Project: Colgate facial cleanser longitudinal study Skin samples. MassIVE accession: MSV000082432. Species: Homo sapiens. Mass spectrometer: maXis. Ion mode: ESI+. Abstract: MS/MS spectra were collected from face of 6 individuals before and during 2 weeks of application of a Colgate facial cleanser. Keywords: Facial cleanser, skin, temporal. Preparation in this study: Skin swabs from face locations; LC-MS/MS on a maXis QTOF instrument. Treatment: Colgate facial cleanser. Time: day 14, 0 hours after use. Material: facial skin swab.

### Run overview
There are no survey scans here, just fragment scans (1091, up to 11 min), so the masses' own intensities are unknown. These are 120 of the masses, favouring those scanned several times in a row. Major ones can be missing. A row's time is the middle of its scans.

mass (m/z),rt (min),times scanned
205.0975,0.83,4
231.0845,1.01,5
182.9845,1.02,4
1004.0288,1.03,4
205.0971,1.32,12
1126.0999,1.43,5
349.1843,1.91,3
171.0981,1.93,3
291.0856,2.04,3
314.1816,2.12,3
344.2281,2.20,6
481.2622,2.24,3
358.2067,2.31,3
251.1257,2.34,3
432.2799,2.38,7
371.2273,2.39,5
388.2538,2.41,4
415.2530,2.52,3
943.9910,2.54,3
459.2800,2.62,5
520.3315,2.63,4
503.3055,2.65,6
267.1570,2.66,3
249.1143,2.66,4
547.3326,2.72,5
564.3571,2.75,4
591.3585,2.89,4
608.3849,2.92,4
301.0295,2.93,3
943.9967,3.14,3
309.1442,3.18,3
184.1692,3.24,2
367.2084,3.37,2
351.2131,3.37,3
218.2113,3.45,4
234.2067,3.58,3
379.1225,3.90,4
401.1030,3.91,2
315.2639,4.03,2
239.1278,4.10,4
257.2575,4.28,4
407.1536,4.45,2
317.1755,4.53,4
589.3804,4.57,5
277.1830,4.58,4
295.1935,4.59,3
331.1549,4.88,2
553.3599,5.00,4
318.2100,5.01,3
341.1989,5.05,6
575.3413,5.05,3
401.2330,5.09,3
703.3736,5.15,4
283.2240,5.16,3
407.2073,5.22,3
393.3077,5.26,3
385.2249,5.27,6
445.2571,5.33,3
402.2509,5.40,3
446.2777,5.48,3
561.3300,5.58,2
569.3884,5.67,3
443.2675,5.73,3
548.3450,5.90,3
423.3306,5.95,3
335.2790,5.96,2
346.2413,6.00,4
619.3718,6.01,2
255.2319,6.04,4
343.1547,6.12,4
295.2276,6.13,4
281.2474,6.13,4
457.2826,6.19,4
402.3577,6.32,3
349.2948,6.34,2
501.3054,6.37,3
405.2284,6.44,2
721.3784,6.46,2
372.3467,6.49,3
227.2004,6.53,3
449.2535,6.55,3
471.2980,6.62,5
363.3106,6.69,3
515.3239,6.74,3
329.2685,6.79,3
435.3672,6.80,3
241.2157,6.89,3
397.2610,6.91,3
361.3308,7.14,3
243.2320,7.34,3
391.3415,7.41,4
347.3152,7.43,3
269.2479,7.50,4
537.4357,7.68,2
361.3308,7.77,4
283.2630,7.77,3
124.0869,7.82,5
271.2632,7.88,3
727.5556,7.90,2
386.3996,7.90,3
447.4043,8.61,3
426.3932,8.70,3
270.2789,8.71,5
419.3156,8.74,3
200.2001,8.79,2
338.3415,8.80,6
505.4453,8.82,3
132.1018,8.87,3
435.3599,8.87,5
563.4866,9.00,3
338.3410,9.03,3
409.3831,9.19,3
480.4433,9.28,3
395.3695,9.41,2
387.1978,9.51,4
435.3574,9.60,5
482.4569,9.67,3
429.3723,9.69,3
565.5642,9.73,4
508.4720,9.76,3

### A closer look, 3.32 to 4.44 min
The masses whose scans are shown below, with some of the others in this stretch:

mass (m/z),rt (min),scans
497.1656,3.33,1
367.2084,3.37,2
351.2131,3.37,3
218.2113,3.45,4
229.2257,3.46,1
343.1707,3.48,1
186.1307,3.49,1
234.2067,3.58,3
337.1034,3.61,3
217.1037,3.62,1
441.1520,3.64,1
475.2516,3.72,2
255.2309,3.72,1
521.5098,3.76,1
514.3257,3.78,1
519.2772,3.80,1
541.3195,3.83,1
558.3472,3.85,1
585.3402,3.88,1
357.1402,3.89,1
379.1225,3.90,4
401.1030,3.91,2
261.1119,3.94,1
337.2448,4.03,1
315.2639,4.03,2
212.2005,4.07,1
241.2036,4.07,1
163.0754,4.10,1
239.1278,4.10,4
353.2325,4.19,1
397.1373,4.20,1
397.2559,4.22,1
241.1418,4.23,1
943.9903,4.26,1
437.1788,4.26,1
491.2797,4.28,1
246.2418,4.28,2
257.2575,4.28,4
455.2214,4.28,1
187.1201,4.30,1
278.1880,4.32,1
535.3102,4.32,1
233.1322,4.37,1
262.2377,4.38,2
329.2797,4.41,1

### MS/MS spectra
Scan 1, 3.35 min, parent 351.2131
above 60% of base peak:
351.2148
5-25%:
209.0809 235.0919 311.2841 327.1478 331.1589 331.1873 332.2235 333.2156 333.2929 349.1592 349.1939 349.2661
Tentative composition C20H31O5+. This scan alone may not settle the call.

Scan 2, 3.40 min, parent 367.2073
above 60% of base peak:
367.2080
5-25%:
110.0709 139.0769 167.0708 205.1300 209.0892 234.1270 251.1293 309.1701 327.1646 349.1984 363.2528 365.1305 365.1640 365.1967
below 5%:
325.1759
Tentative composition C18H32NaO6+. This scan alone may not settle the call.

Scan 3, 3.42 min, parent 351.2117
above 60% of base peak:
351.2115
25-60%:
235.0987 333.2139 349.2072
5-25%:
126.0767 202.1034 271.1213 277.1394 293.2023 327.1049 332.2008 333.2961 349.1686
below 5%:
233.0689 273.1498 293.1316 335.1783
Tentative composition C18H32NaO5+. This ion alone may not settle the call. Much of the strong signal is not assigned to this ion.

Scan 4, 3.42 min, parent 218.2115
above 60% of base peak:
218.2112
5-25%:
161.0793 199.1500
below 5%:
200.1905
Tentative composition C12H28NO2+.

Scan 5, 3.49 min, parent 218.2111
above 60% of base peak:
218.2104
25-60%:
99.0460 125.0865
Tentative composition C12H28NO2+. This scan alone may not settle the call.

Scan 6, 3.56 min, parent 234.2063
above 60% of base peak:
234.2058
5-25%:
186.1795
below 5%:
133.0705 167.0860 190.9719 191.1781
The ion is C12H28NO3+. This scan alone may not settle the call.

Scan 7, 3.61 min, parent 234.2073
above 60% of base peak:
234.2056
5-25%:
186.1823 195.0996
The ion is C12H28NO3+. This scan alone may not settle the call.

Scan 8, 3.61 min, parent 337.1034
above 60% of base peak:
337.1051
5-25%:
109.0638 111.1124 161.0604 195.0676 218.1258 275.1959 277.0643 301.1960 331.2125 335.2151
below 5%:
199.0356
Tentative composition C18H18NaO5+. This ion alone may not settle the call.

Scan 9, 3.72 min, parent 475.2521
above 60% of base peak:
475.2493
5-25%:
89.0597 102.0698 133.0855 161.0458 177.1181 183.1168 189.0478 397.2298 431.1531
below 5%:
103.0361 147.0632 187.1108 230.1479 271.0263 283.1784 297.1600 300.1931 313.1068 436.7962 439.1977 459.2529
Tentative composition C21H40NaO10+. This ion alone may not settle the call.

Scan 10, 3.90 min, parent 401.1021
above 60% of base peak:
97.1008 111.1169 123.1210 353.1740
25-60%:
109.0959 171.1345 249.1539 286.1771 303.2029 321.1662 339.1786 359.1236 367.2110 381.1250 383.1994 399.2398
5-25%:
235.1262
Fragments with one fitting formula: 111.1169 C8H15+, 97.1008 C7H13+. No confident formula. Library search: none.

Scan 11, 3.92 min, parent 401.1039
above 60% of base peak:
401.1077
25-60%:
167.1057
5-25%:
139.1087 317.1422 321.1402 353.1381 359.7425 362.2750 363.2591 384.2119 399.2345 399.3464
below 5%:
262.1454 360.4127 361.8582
No confident formula. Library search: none.

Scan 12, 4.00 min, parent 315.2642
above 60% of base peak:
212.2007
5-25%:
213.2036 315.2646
Tentatively 2-[3-(decanoylamino)propyl-dimethylazaniumyl]acetate, CCCCCCCCCC(=O)NCCC[N+](C)(C)CC(=O)[O-] (C17H34N2O3, [M+H]+). Estimated probability 0.54.
Structure candidates for C17H34N2O3 [M+H]+, most likely first: 2-[3-(decanoylamino)propyl-dimethylazaniumyl]acetate, CCCCCCCCCC(=O)NCCC[N+](C)(C)CC(=O)[O-], p=0.54; something else, p=0.46
Fragment ions: 212.2007 = C13H26NO+ (loss of C4H9NO2); 315.2646 = C17H35N2O3+ precursor

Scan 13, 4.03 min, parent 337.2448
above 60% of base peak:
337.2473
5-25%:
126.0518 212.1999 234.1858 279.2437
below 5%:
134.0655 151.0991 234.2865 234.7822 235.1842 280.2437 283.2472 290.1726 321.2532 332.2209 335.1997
Comes out with scan 12, and the two masses fit one molecule, C17H34N2O3, as [M+H]+ there and [M+Na]+ here. Likely 2-[3-(decanoylamino)propyl-dimethylazaniumyl]acetate, CCCCCCCCCC(=O)NCCC[N+](C)(C)CC(=O)[O-] (C17H34N2O3, [M+Na]+). Estimated probability 0.70.
Structure candidates for C17H34N2O3 [M+Na]+, most likely first: 2-[3-(decanoylamino)propyl-dimethylazaniumyl]acetate, CCCCCCCCCC(=O)NCCC[N+](C)(C)CC(=O)[O-], p=0.70; something else, p=0.30
Fragment ions: 126.0518 = C4H9NNaO2+; 212.1999 = C13H26NO+ (piece *CCCNC(=O)CCCCCCCCC); 234.1858 = C15H24NO+; 279.2437 = C17H31N2O+; 337.2473 = C17H34N2NaO3+ precursor

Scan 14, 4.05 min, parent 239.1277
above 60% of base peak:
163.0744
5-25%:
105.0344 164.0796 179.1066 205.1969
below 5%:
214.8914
Ion C13H19O4+, likely [M+H]+ of C13H18O4; structure open. Estimated probability 0.98. Class: Benzene and substituted derivatives.
Fragment ions: 105.0344 = C7H5O+ (loss of C6H14O3); 163.0744 = C10H11O2+ (loss of C3H8O2); 179.1066 = C11H15O2+ (loss of C2H4O2)

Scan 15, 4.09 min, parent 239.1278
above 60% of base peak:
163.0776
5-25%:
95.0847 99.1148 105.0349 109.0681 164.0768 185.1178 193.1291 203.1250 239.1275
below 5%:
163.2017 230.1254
The ion is C13H19O4+. This scan alone may not settle the call. Much of the strong signal is not assigned to this ion.

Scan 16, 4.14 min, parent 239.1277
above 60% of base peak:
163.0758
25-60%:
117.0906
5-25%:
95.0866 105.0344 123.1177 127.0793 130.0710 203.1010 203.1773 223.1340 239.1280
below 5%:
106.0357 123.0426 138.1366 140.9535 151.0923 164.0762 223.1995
Ion C13H19O4+, likely [M+H]+ of C13H18O4; structure open. Estimated probability 0.94. Class: Benzene and substituted derivatives.
Fragment ions: 95.0866 = C7H11+ (loss of C6H8O4); 105.0344 = C7H5O+ (loss of C6H14O3); 117.0906 = C6H13O2+ (loss of C7H6O2); 123.1177 = C9H15+ (loss of C4H4O4); 163.0758 = C10H11O2+ (loss of C3H8O2); 239.1280 = C13H19O4+ precursor

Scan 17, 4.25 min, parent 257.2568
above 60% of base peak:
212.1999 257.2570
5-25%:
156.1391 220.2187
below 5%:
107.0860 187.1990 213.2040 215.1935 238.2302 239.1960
Ion C15H33N2O+, likely [M+H]+ of C15H32N2O; structure open. This scan alone may not settle the call. Estimated probability 0.89.
Structure candidates for C15H32N2O [M+H]+, most likely first: N-[3-(dimethylamino)propyl]decanamide, CCCCCCCCCC(=O)NCCCN(C)C, p=0.20; N-[2-(dimethylamino)ethyl]undecanamide, CCCCCCCCCCC(=O)NCCN(C)C, p=0.06; something else, p=0.74
Fragment ions: 107.0860 = C8H11+; 156.1391 = C9H18NO+ (loss of C6H15N); 212.1999 = C13H26NO+ (loss of C2H7N); 257.2570 = C15H33N2O+ precursor

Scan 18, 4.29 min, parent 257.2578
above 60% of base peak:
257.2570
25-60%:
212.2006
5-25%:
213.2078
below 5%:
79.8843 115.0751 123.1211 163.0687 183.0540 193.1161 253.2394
Ion C15H33N2O+, likely [M+H]+ of C15H32N2O; structure open. Estimated probability 0.97.
Structure candidates for C15H32N2O [M+H]+, most likely first: N-[3-(dimethylamino)propyl]decanamide, CCCCCCCCCC(=O)NCCCN(C)C, p=0.25; N-[2-(dimethylamino)ethyl]undecanamide, CCCCCCCCCCC(=O)NCCN(C)C, p=0.07; something else, p=0.68
Fragment ions: 212.2006 = C13H26NO+ (loss of C2H7N); 257.2570 = C15H33N2O+ precursor

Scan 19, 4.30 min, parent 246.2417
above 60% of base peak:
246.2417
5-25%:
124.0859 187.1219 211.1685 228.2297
The ion is C14H32NO2+. This scan alone may not settle the call.

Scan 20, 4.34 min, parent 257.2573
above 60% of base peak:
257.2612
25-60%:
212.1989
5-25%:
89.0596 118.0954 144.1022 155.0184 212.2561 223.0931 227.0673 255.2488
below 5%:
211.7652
Mass differences fit C2H7N to 212.1989. No confident formula. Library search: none.

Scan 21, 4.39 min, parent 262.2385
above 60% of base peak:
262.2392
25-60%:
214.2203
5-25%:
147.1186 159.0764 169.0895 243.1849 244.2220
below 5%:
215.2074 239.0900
Tentative composition C14H32NO3+. This scan alone may not settle the call.

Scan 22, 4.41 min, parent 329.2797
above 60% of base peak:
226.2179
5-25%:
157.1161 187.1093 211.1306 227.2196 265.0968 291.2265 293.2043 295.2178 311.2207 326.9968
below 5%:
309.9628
Tentative composition C18H37N2O3+. This ion alone may not settle the call. Estimated probability 0.58.
Fragment ions: 226.2179 = C14H28NO+ (loss of C4H9NO2)

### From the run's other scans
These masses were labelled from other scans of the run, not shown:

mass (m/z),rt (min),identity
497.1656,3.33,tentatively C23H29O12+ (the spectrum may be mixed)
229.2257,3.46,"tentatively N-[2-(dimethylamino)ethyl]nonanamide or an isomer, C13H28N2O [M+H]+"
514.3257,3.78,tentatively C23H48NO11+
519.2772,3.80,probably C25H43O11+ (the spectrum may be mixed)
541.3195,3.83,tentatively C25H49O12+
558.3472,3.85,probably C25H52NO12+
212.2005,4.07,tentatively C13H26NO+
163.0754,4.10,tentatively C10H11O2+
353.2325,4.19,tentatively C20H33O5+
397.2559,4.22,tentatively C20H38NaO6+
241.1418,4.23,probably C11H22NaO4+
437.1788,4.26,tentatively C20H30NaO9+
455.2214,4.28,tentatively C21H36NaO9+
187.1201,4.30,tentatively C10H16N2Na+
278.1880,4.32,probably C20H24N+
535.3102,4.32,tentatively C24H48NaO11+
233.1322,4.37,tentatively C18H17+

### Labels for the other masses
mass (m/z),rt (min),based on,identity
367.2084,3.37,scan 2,tentatively C18H32NaO6+
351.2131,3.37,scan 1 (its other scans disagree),tentatively C20H31O5+
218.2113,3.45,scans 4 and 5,tentatively C12H28NO2+
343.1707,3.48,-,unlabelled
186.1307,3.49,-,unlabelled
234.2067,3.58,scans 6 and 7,probably C12H28NO3+
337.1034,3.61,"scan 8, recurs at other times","tentatively C18H18NaO5+ (perhaps background, or a peak's tail)"
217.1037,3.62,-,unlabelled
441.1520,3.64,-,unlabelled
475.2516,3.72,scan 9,tentatively C21H40NaO10+
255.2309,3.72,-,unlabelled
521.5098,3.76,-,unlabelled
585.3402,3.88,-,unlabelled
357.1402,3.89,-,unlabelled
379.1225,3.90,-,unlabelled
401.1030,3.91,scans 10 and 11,unlabelled
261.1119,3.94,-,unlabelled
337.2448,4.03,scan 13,"likely 2-[3-(decanoylamino)propyl-dimethylazaniumyl]acetate, C17H34N2O3 [M+Na]+, usually a lab contaminant"
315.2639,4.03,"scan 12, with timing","probably [M+H]+ of the molecule that gives 337.2448 (C17H34N2O3), usually a lab contaminant"
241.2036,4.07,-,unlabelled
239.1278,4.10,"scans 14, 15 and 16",probably C13H18O4 [M+H]+
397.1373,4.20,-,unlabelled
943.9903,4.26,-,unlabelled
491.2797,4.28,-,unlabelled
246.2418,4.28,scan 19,probably C14H32NO2+
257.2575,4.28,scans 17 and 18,probably C15H32N2O [M+H]+
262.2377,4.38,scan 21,tentatively C14H32NO3+
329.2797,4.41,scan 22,tentatively C18H37N2O3+

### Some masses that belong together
- At 4.03 min, 2 masses probably come from one molecule, likely 2-[3-(decanoylamino)propyl-dimethylazaniumyl]acetate (C17H34N2O3), usually a lab contaminant: 337.2448 [M+Na]+ and 315.2639 [M+H]+.